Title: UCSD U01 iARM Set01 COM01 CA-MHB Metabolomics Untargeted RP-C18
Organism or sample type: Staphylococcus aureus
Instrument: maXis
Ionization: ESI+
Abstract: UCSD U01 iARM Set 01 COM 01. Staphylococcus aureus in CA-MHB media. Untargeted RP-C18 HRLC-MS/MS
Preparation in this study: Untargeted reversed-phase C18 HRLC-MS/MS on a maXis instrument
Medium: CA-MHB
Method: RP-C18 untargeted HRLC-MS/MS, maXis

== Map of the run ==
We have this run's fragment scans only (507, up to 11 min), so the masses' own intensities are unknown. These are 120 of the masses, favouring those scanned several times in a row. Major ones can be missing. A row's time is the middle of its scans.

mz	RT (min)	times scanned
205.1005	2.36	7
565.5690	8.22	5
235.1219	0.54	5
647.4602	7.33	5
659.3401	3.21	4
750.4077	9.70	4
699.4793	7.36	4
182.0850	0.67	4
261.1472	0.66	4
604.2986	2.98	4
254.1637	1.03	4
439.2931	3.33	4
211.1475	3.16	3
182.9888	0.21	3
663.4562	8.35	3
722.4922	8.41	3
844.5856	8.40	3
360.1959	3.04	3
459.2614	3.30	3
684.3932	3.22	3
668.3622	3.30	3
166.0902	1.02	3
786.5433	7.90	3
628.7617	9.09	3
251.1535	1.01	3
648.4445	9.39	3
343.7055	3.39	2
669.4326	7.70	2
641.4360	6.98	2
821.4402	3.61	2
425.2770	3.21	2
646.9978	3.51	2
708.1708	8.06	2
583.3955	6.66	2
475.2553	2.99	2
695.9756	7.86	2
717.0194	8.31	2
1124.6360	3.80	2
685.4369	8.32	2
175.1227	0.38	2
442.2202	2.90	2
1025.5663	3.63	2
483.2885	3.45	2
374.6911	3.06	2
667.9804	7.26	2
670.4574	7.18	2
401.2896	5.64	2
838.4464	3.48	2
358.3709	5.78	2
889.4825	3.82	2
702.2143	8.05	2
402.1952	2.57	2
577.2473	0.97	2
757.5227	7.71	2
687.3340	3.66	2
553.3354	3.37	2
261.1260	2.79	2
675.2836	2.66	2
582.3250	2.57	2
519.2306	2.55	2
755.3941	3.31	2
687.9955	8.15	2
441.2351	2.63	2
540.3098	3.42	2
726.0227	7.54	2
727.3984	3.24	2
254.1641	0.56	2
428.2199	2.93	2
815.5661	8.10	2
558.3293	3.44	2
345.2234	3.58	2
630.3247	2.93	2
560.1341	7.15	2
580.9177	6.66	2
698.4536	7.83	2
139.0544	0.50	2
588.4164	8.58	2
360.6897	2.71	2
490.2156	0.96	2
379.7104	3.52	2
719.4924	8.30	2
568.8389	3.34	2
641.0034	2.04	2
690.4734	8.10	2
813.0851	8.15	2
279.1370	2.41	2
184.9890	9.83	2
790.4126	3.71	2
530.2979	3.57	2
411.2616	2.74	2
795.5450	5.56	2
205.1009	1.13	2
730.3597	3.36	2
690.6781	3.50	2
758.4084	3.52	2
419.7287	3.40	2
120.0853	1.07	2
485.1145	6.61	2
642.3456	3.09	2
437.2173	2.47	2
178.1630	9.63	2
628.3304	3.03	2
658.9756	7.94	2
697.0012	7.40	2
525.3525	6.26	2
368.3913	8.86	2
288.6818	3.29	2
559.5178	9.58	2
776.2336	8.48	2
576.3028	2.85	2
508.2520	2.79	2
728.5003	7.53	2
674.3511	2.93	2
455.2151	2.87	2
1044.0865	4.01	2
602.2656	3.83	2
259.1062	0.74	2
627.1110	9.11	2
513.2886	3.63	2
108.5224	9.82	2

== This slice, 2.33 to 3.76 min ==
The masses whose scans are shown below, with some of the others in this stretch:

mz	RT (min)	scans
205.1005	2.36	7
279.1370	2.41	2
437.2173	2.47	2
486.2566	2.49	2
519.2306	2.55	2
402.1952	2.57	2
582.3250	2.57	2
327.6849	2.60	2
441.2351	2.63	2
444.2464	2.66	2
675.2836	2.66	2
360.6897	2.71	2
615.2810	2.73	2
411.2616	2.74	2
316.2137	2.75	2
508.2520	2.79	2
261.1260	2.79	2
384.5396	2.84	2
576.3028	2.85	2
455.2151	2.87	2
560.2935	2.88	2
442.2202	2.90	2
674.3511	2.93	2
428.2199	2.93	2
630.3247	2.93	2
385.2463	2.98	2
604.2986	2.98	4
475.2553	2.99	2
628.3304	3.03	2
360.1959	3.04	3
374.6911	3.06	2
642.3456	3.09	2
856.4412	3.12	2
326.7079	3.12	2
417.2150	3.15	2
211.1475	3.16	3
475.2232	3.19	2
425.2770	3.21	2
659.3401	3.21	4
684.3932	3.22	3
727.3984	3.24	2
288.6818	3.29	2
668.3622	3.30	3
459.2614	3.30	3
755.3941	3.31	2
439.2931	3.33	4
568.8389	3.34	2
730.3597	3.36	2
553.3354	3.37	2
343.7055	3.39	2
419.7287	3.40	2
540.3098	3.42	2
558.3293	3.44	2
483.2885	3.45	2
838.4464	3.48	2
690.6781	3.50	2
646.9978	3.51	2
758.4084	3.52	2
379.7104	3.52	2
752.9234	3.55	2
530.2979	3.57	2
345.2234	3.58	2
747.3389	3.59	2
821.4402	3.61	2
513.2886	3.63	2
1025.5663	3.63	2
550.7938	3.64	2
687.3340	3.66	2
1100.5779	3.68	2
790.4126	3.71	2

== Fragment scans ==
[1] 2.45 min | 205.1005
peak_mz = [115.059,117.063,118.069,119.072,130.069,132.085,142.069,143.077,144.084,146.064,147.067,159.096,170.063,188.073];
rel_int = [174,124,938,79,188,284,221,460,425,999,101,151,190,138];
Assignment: Ion C11H13N2O2+, likely [M+H]+ of C11H12N2O2; structure open. Much of the strong signal is not assigned to this ion.

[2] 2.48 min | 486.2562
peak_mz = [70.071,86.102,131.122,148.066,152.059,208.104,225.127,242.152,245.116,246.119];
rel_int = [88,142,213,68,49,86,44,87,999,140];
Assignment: Tentative composition C21H36N5O8+.
Fragment ions:
208.104 C5H14N5O4+
225.127 C16H17O+

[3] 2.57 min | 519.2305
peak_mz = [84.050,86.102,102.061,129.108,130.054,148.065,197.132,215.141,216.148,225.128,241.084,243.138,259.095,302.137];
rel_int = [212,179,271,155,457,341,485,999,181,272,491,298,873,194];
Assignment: Ion C21H35N4O11+, likely [M+H]+ of C21H34N4O11; structure open. Class: Polypeptides. A better scan would help confirm this.
Ranked candidates for C21H34N4O11 [M+H]+:
CC(C)CC(NC(=O)C(N)CCC(=O)O)C(=O)NC(CCC(=O)O)C(=O)NC(CCC(=O)O)C(=O)O (in silico) 0.13
not listed 0.87
Fragment ions:
197.132 C15H17+
215.141 C10H19N2O3+
216.148 C13H18N3+
225.128 C16H17O+
243.138 C16H19O2+

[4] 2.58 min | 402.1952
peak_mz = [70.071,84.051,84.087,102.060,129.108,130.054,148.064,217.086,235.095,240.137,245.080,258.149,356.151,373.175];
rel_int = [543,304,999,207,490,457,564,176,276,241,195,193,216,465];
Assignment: Losses from the precursor: C2H6O to 356.151.

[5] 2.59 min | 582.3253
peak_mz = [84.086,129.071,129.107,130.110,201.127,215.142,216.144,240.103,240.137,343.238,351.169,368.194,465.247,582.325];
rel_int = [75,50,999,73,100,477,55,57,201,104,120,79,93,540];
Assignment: Ion C26H44N7O8+, likely [M+H]+ of C26H43N7O8; structure open. Class: Polypeptides.
Fragment ions:
129.071 C10H9+
201.127 C14H17O+
240.103 C15H14NO2+
240.137 C16H18NO+
343.238 C21H31N2O2+
351.169 C16H23N4O5+
368.194 C16H26N5O5+
582.325 C26H44N7O8+ (precursor)

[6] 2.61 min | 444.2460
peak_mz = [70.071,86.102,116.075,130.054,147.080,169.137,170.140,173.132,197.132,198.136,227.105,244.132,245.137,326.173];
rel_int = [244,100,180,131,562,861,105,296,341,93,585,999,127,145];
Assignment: Ion C19H34N5O7+, likely [M+H]+ of C19H33N5O7; structure open.
Fragment ions:
147.080 C10H11O+
173.132 C13H17+
197.132 C15H17+
326.173 C15H24N3O5+ (loss of C4H10N2O2)

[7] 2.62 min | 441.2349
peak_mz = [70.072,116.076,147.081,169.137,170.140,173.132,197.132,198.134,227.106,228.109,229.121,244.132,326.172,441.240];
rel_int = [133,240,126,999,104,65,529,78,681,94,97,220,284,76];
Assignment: Ion C20H33N4O7+, likely [M+H]+ of C20H32N4O7; structure open.
Ranked candidates for C20H32N4O7 [M+H]+:
CC(C)C(NC(=O)C1CCCN1)C(=O)NC(CCC(=O)O)C(=O)N1CCCC1C(=O)O (in silico) 0.22
not listed 0.78
Fragment ions:
147.081 C10H11O+
173.132 C13H17+
197.132 C15H17+
227.106 C15H15O2+
326.172 C15H24N3O5+ (loss of C5H9NO2)

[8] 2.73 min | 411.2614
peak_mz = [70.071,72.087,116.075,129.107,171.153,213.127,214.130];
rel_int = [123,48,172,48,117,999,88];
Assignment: [M+H]+ of C20H34N4O5; a weak lead is CC(C)C(N)C(=O)NC(C(=O)N1CCCC1C(=O)N1CCCC1C(=O)O)C(C)C or something close to it. Class: Polypeptides. A better scan would help confirm this.
Fragment ions:
213.127 C15H17O+

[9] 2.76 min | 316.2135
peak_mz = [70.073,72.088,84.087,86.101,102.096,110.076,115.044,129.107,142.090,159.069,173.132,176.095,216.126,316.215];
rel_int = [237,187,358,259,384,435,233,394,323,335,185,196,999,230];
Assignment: Tentative composition C16H30NO5+. Much of the strong signal is not assigned to this ion.

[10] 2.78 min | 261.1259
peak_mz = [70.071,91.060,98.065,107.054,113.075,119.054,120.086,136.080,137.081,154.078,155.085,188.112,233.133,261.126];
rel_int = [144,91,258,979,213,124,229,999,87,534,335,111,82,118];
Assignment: Tentative composition C14H17N2O3+. A better scan would help confirm this. Much of the strong signal is not assigned to this ion.

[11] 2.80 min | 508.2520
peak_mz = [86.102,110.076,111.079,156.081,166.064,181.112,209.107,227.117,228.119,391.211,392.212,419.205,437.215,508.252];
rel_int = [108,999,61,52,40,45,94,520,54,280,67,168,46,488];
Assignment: Ion C22H34N7O7+, likely [M+H]+ of C22H33N7O7; structure open.

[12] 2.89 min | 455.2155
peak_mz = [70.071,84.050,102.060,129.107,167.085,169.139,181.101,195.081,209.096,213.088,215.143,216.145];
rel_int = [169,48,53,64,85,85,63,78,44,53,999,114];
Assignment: Composition C20H31N4O8+; not identified further. A better scan would help confirm this.
Fragment ions:
167.085 C13H11+
181.101 C14H13+
195.081 C14H11O+
209.096 C15H13O+
213.088 C9H13N2O4+
215.143 C15H19O+

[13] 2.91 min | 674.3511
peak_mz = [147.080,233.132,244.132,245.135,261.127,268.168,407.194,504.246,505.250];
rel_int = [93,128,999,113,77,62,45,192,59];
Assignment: [M+H]+ of C32H47N7O9; a weak lead is CC(N)C(=O)NC(C(=O)N1CCCC1C(=O)NC(Cc1ccc(O)cc1)C(=O)N1CCCC1C(=O)NC(CCC(N)=O)C(=O)O)C(C)C or something close to it.
Fragment ions:
147.080 C10H11O+
233.132 C18H17+
261.127 C19H17O+

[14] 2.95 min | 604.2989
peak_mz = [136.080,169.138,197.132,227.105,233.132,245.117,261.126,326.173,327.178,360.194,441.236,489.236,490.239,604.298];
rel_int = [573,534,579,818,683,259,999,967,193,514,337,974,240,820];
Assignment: [M+H]+ of C29H41N5O9; probably beta-casochemotide-1, CC(C)C(NC(=O)C1CCCN1C(=O)C(N)Cc1ccc(O)cc1)C(=O)NC(CCC(=O)O)C(=O)N1CCCC1C(=O)O or a near isomer. Class: Polypeptides.
Fragment ions:
197.132 C15H17+
233.132 C18H17+
245.117 C15H17O3+
261.126 C19H17O+
489.236 C24H33N4O7+ (loss of C5H9NO2)
604.298 C29H42N5O9+ (precursor)

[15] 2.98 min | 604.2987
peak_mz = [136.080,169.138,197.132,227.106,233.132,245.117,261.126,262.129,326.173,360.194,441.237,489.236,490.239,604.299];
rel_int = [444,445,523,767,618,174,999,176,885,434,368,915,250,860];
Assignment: [M+H]+ of C29H41N5O9; probably beta-casochemotide-1, CC(C)C(NC(=O)C1CCCN1C(=O)C(N)Cc1ccc(O)cc1)C(=O)NC(CCC(=O)O)C(=O)N1CCCC1C(=O)O or a near isomer. Class: Polypeptides.
Fragment ions:
197.132 C15H17+
227.106 C15H15O2+
233.132 C18H17+
245.117 C15H17O3+
489.236 C24H33N4O7+ (loss of C5H9NO2)
604.299 C29H42N5O9+ (precursor)

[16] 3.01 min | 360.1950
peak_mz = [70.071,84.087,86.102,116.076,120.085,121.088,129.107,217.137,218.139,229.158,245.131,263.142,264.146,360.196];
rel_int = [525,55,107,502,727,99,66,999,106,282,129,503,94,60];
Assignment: Ion C16H30N3O4S+, likely [M+H]+ of C16H29N3O4S; structure open. A better scan would help confirm this.
Fragment ions:
120.085 C5H14NS+
217.137 C10H21N2OS+ (loss of C6H9NO3)
245.131 C11H21N2O2S+ (loss of C5H9NO2)
263.142 C11H23N2O3S+ (loss of C5H7NO)
360.196 C16H30N3O4S+ (precursor)

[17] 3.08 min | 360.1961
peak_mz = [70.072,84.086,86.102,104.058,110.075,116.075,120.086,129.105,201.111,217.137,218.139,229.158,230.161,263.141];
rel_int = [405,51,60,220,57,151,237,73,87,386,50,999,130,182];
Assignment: Ion C16H30N3O4S+, likely [M+H]+ of C16H29N3O4S; structure open.
Fragment ions:
217.137 C10H21N2OS+ (loss of C6H9NO3)

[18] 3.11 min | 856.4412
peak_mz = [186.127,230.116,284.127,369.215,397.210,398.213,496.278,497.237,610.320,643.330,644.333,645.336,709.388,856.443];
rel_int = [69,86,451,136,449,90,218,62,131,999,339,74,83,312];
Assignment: Ion C37H62N9O14+, likely [M+H]+ of C37H61N9O14; structure open.
Ranked candidates for C37H61N9O14 [M+H]+:
CCC(C)C(NC(=O)C(CCC(=O)O)NC(=O)CNC(=O)C1CCCN1C(=O)C(NC(=O)C(N)CC(N)=O)C(C)C)C(=O)NC(C(=O)NC(CCC(=O)O)C(=O)O)C(C)C (in silico) 0.07
CC(C)CC(NC(=O)C(CCC(=O)O)NC(=O)CNC(=O)C1CCCN1C(=O)C(NC(=O)C(N)CC(N)=O)C(C)C)C(=O)NC(C(=O)NC(CCC(=O)O)C(=O)O)C(C)C (in silico) 0.04
not listed 0.89
Fragment ions:
186.127 C13H16N+
856.443 C37H62N9O14+ (precursor)

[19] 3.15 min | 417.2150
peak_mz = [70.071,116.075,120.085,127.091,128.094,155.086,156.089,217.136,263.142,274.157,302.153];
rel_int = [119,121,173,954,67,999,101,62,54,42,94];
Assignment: Ion C21H29N4O5+, likely [M+H]+ of C21H28N4O5; structure open.

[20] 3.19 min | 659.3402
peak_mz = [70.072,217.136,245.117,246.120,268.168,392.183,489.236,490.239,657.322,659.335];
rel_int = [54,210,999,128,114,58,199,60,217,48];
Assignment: [M+H]+ of C32H46N6O9; probably CC(NC(=O)C(N)C(C)C)C(=O)N1CCCC1C(=O)NC(Cc1ccccc1)C(=O)N1CCCC1C(=O)NC(CCC(=O)O)C(=O)O or a near isomer. Class: Carboxylic acids and derivatives.

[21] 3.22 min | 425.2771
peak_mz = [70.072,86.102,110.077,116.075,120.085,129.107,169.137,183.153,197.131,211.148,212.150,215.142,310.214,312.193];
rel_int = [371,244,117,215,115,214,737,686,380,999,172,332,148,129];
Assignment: Unknown.

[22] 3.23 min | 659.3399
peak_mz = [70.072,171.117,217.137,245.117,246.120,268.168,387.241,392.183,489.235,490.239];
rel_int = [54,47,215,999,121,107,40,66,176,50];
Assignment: [M+H]+ of C32H46N6O9; probably CC(NC(=O)C(N)C(C)C)C(=O)N1CCCC1C(=O)NC(Cc1ccccc1)C(=O)N1CCCC1C(=O)NC(CCC(=O)O)C(=O)O or a near isomer. Class: Carboxylic acids and derivatives.
Fragment ions:
171.117 C13H15+

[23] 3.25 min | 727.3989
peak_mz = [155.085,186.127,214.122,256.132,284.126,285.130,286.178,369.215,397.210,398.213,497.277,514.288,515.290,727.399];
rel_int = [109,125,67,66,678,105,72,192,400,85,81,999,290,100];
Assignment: Tentative composition C32H55N8O11+.
Fragment ions:
155.085 C12H11+
186.127 C13H16N+
214.122 C14H16NO+
497.277 C26H41O9+
727.399 C32H55N8O11+ (precursor)

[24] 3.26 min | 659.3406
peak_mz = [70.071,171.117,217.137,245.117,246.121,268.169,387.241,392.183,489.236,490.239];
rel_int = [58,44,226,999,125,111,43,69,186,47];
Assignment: [M+H]+ of C32H46N6O9; probably CC(NC(=O)C(N)C(C)C)C(=O)N1CCCC1C(=O)NC(Cc1ccccc1)C(=O)N1CCCC1C(=O)NC(CCC(=O)O)C(=O)O or a near isomer. Class: Carboxylic acids and derivatives.
Fragment ions:
171.117 C13H15+
245.117 C15H17O3+
268.169 C18H22NO+

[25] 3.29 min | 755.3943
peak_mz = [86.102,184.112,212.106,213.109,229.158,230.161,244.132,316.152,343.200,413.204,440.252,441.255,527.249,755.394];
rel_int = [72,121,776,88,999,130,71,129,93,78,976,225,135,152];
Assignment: Ion C33H55N8O12+, likely [M+H]+ of C33H54N8O12; structure open.
Fragment ions:
184.112 C13H14N+
212.106 C14H14NO+
229.158 C16H21O+
755.394 C33H55N8O12+ (precursor)

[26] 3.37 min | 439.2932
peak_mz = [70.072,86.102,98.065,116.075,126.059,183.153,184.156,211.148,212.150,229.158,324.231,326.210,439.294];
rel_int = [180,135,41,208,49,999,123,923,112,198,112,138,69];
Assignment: Composition C22H39N4O5+; not identified further. A better scan would help confirm this.

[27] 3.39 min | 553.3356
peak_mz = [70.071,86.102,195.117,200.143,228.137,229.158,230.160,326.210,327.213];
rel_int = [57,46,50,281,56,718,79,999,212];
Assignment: [M+H]+ of C26H44N6O7; a weak lead is CCC(C)C(NC(=O)C(N)CC(N)=O)C(=O)N1CCCC1C(=O)N1CCCC1C(=O)NC(CC(C)C)C(=O)O or something close to it.
Fragment ions:
195.117 C15H15+
200.143 C14H18N+
228.137 C15H18NO+

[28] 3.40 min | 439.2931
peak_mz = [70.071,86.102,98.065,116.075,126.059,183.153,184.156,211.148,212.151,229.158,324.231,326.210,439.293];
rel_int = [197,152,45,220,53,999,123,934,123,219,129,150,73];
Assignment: Ion C22H39N4O5+, likely [M+H]+ of C22H38N4O5; structure open.

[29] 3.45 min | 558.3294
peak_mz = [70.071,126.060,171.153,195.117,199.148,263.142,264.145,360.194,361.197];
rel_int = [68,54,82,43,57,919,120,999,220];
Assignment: [M+H]+ of C29H43N5O6; probably CC(C)C(N)C(=O)NC(C(=O)N1CCCC1C(=O)N1CCCC1C(=O)NC(Cc1ccccc1)C(=O)O)C(C)C or a near isomer.
Fragment ions:
195.117 C15H15+
199.148 C15H19+
263.142 C19H19O+
360.194 C19H26N3O4+ (loss of C10H18N2O2)

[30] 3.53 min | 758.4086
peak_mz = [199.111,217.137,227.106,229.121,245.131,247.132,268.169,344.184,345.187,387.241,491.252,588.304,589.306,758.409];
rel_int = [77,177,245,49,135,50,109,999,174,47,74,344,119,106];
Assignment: Ion C37H56N7O10+, likely [M+H]+ of C37H55N7O10; structure open. Class: Carboxylic acids and derivatives.
Ranked candidates for C37H55N7O10 [M+H]+:
CC(NC(=O)C(N)C(C)C)C(=O)N1CCCC1C(=O)NC(Cc1ccccc1)C(=O)N1CCCC1C(=O)NC(CCC(=O)O)C(=O)NC(C(=O)O)C(C)C (in silico) 0.22
not listed 0.78
Fragment ions:
199.111 C14H15O+
245.131 C19H17+
268.169 C18H22NO+
758.409 C37H56N7O10+ (precursor)

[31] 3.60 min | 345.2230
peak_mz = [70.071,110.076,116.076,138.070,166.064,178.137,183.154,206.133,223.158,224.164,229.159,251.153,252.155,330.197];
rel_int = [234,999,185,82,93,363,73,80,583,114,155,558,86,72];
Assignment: Reads as magnesium adduct ion (MgC13H34N2O5Na+).

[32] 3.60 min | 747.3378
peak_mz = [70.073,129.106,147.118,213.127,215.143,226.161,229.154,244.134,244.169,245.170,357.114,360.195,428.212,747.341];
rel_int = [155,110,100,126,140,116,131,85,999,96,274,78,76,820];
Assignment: Tentative composition C30H51N8O12S+. This spectrum alone may not be enough to confirm it.
Fragment ions:
147.118 C11H15+
213.127 C15H17O+
215.143 C15H19O+
229.154 C11H21N2O3+
244.169 C16H22NO+
747.341 C30H51N8O12S+ (precursor)

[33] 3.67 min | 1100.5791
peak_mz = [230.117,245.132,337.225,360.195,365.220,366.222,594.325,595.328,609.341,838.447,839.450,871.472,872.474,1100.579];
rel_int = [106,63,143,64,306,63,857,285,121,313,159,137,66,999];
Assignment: Composition C55H78N11O13+; not identified further.

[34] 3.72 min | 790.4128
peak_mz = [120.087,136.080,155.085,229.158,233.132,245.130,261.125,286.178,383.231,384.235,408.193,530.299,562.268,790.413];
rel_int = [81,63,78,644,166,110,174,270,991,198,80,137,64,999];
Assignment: [M+H]+ of C41H55N7O9; probably CCC(C)C(NC(=O)C1CCCN1C(=O)CNC(=O)C1CCCN1C(=O)C(Cc1ccccc1)NC(=O)C1CCCN1C(=O)C(N)Cc1ccc(O)cc1)C(=O)O or a near isomer.
Fragment ions:
155.085 C12H11+
229.158 C16H21O+
233.132 C18H17+
245.130 C14H17N2O2+
562.268 C30H36N5O6+
790.413 C41H56N7O9+ (precursor)

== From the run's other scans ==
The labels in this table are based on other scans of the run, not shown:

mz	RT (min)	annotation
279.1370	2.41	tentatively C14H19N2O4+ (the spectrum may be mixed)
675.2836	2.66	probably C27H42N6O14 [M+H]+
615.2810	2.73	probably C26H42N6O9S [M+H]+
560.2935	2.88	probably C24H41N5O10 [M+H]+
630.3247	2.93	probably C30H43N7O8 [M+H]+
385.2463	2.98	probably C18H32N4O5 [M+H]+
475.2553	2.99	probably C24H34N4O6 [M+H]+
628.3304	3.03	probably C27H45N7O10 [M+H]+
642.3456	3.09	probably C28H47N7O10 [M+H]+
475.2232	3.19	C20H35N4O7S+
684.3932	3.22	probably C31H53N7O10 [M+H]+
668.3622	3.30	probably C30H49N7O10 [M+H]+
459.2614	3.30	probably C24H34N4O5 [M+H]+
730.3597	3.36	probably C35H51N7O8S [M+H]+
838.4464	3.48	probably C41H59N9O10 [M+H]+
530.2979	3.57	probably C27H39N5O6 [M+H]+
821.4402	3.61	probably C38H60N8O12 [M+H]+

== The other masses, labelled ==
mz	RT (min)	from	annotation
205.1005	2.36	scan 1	probably C11H12N2O2 [M+H]+ (the spectrum may be mixed)
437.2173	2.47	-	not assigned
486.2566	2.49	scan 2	tentatively C21H36N5O8+
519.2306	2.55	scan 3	probably C21H34N4O11 [M+H]+
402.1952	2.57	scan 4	not assigned
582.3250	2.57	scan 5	probably C26H43N7O8 [M+H]+
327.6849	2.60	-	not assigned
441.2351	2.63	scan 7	probably C20H32N4O7 [M+H]+
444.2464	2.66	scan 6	probably C19H33N5O7 [M+H]+
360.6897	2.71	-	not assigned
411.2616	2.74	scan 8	tentatively CC(C)C(N)C(=O)NC(C(=O)N1CCCC1C(=O)N1CCCC1C(=O)O)C(C)C or an isomer, C20H34N4O5 [M+H]+
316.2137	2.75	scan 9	tentatively C16H30NO5+ (the spectrum may be mixed)
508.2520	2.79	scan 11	probably C22H33N7O7 [M+H]+
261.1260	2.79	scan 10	tentatively C14H17N2O3+ (the spectrum may be mixed)
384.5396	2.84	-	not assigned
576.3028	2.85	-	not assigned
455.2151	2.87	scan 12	probably C20H31N4O8+
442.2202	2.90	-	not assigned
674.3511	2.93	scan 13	tentatively CC(N)C(=O)NC(C(=O)N1CCCC1C(=O)NC(Cc1ccc(O)cc1)C(=O)N1CCCC1C(=O)NC(CCC(N)=O)C(=O)O)C(C)C or an isomer, C32H47N7O9 [M+H]+
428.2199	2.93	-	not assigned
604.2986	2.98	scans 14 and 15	likely beta-casochemotide-1 or an isomer, C29H41N5O9 [M+H]+
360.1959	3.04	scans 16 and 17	probably C16H29N3O4S [M+H]+
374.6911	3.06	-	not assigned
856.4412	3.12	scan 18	probably C37H61N9O14 [M+H]+
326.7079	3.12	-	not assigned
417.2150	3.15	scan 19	probably C21H28N4O5 [M+H]+
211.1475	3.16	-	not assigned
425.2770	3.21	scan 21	not assigned
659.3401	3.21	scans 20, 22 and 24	likely CC(NC(=O)C(N)C(C)C)C(=O)N1CCCC1C(=O)NC(Cc1ccccc1)C(=O)N1CCCC1C(=O)NC(CCC(=O)O)C(=O)O or an isomer, C32H46N6O9 [M+H]+
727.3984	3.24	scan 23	tentatively C32H55N8O11+
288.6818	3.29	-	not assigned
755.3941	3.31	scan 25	probably C33H54N8O12 [M+H]+
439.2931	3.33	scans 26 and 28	probably C22H38N4O5 [M+H]+
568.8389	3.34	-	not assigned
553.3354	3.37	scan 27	tentatively CCC(C)C(NC(=O)C(N)CC(N)=O)C(=O)N1CCCC1C(=O)N1CCCC1C(=O)NC(CC(C)C)C(=O)O or an isomer, C26H44N6O7 [M+H]+
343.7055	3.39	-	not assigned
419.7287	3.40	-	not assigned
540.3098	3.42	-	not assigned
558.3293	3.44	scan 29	likely CC(C)C(N)C(=O)NC(C(=O)N1CCCC1C(=O)N1CCCC1C(=O)NC(Cc1ccccc1)C(=O)O)C(C)C or an isomer, C29H43N5O6 [M+H]+
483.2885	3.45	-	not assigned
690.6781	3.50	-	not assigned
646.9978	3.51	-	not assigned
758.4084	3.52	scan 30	probably C37H55N7O10 [M+H]+
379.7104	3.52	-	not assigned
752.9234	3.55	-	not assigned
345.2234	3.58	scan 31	probably a magnesium adduct ion
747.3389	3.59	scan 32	tentatively C30H51N8O12S+
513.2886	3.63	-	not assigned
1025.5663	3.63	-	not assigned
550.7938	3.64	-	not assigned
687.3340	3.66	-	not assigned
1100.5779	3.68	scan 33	C55H78N11O13+
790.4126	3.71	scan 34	likely CCC(C)C(NC(=O)C1CCCN1C(=O)CNC(=O)C1CCCN1C(=O)C(Cc1ccccc1)NC(=O)C1CCCN1C(=O)C(N)Cc1ccc(O)cc1)C(=O)O or an isomer, C41H55N7O9 [M+H]+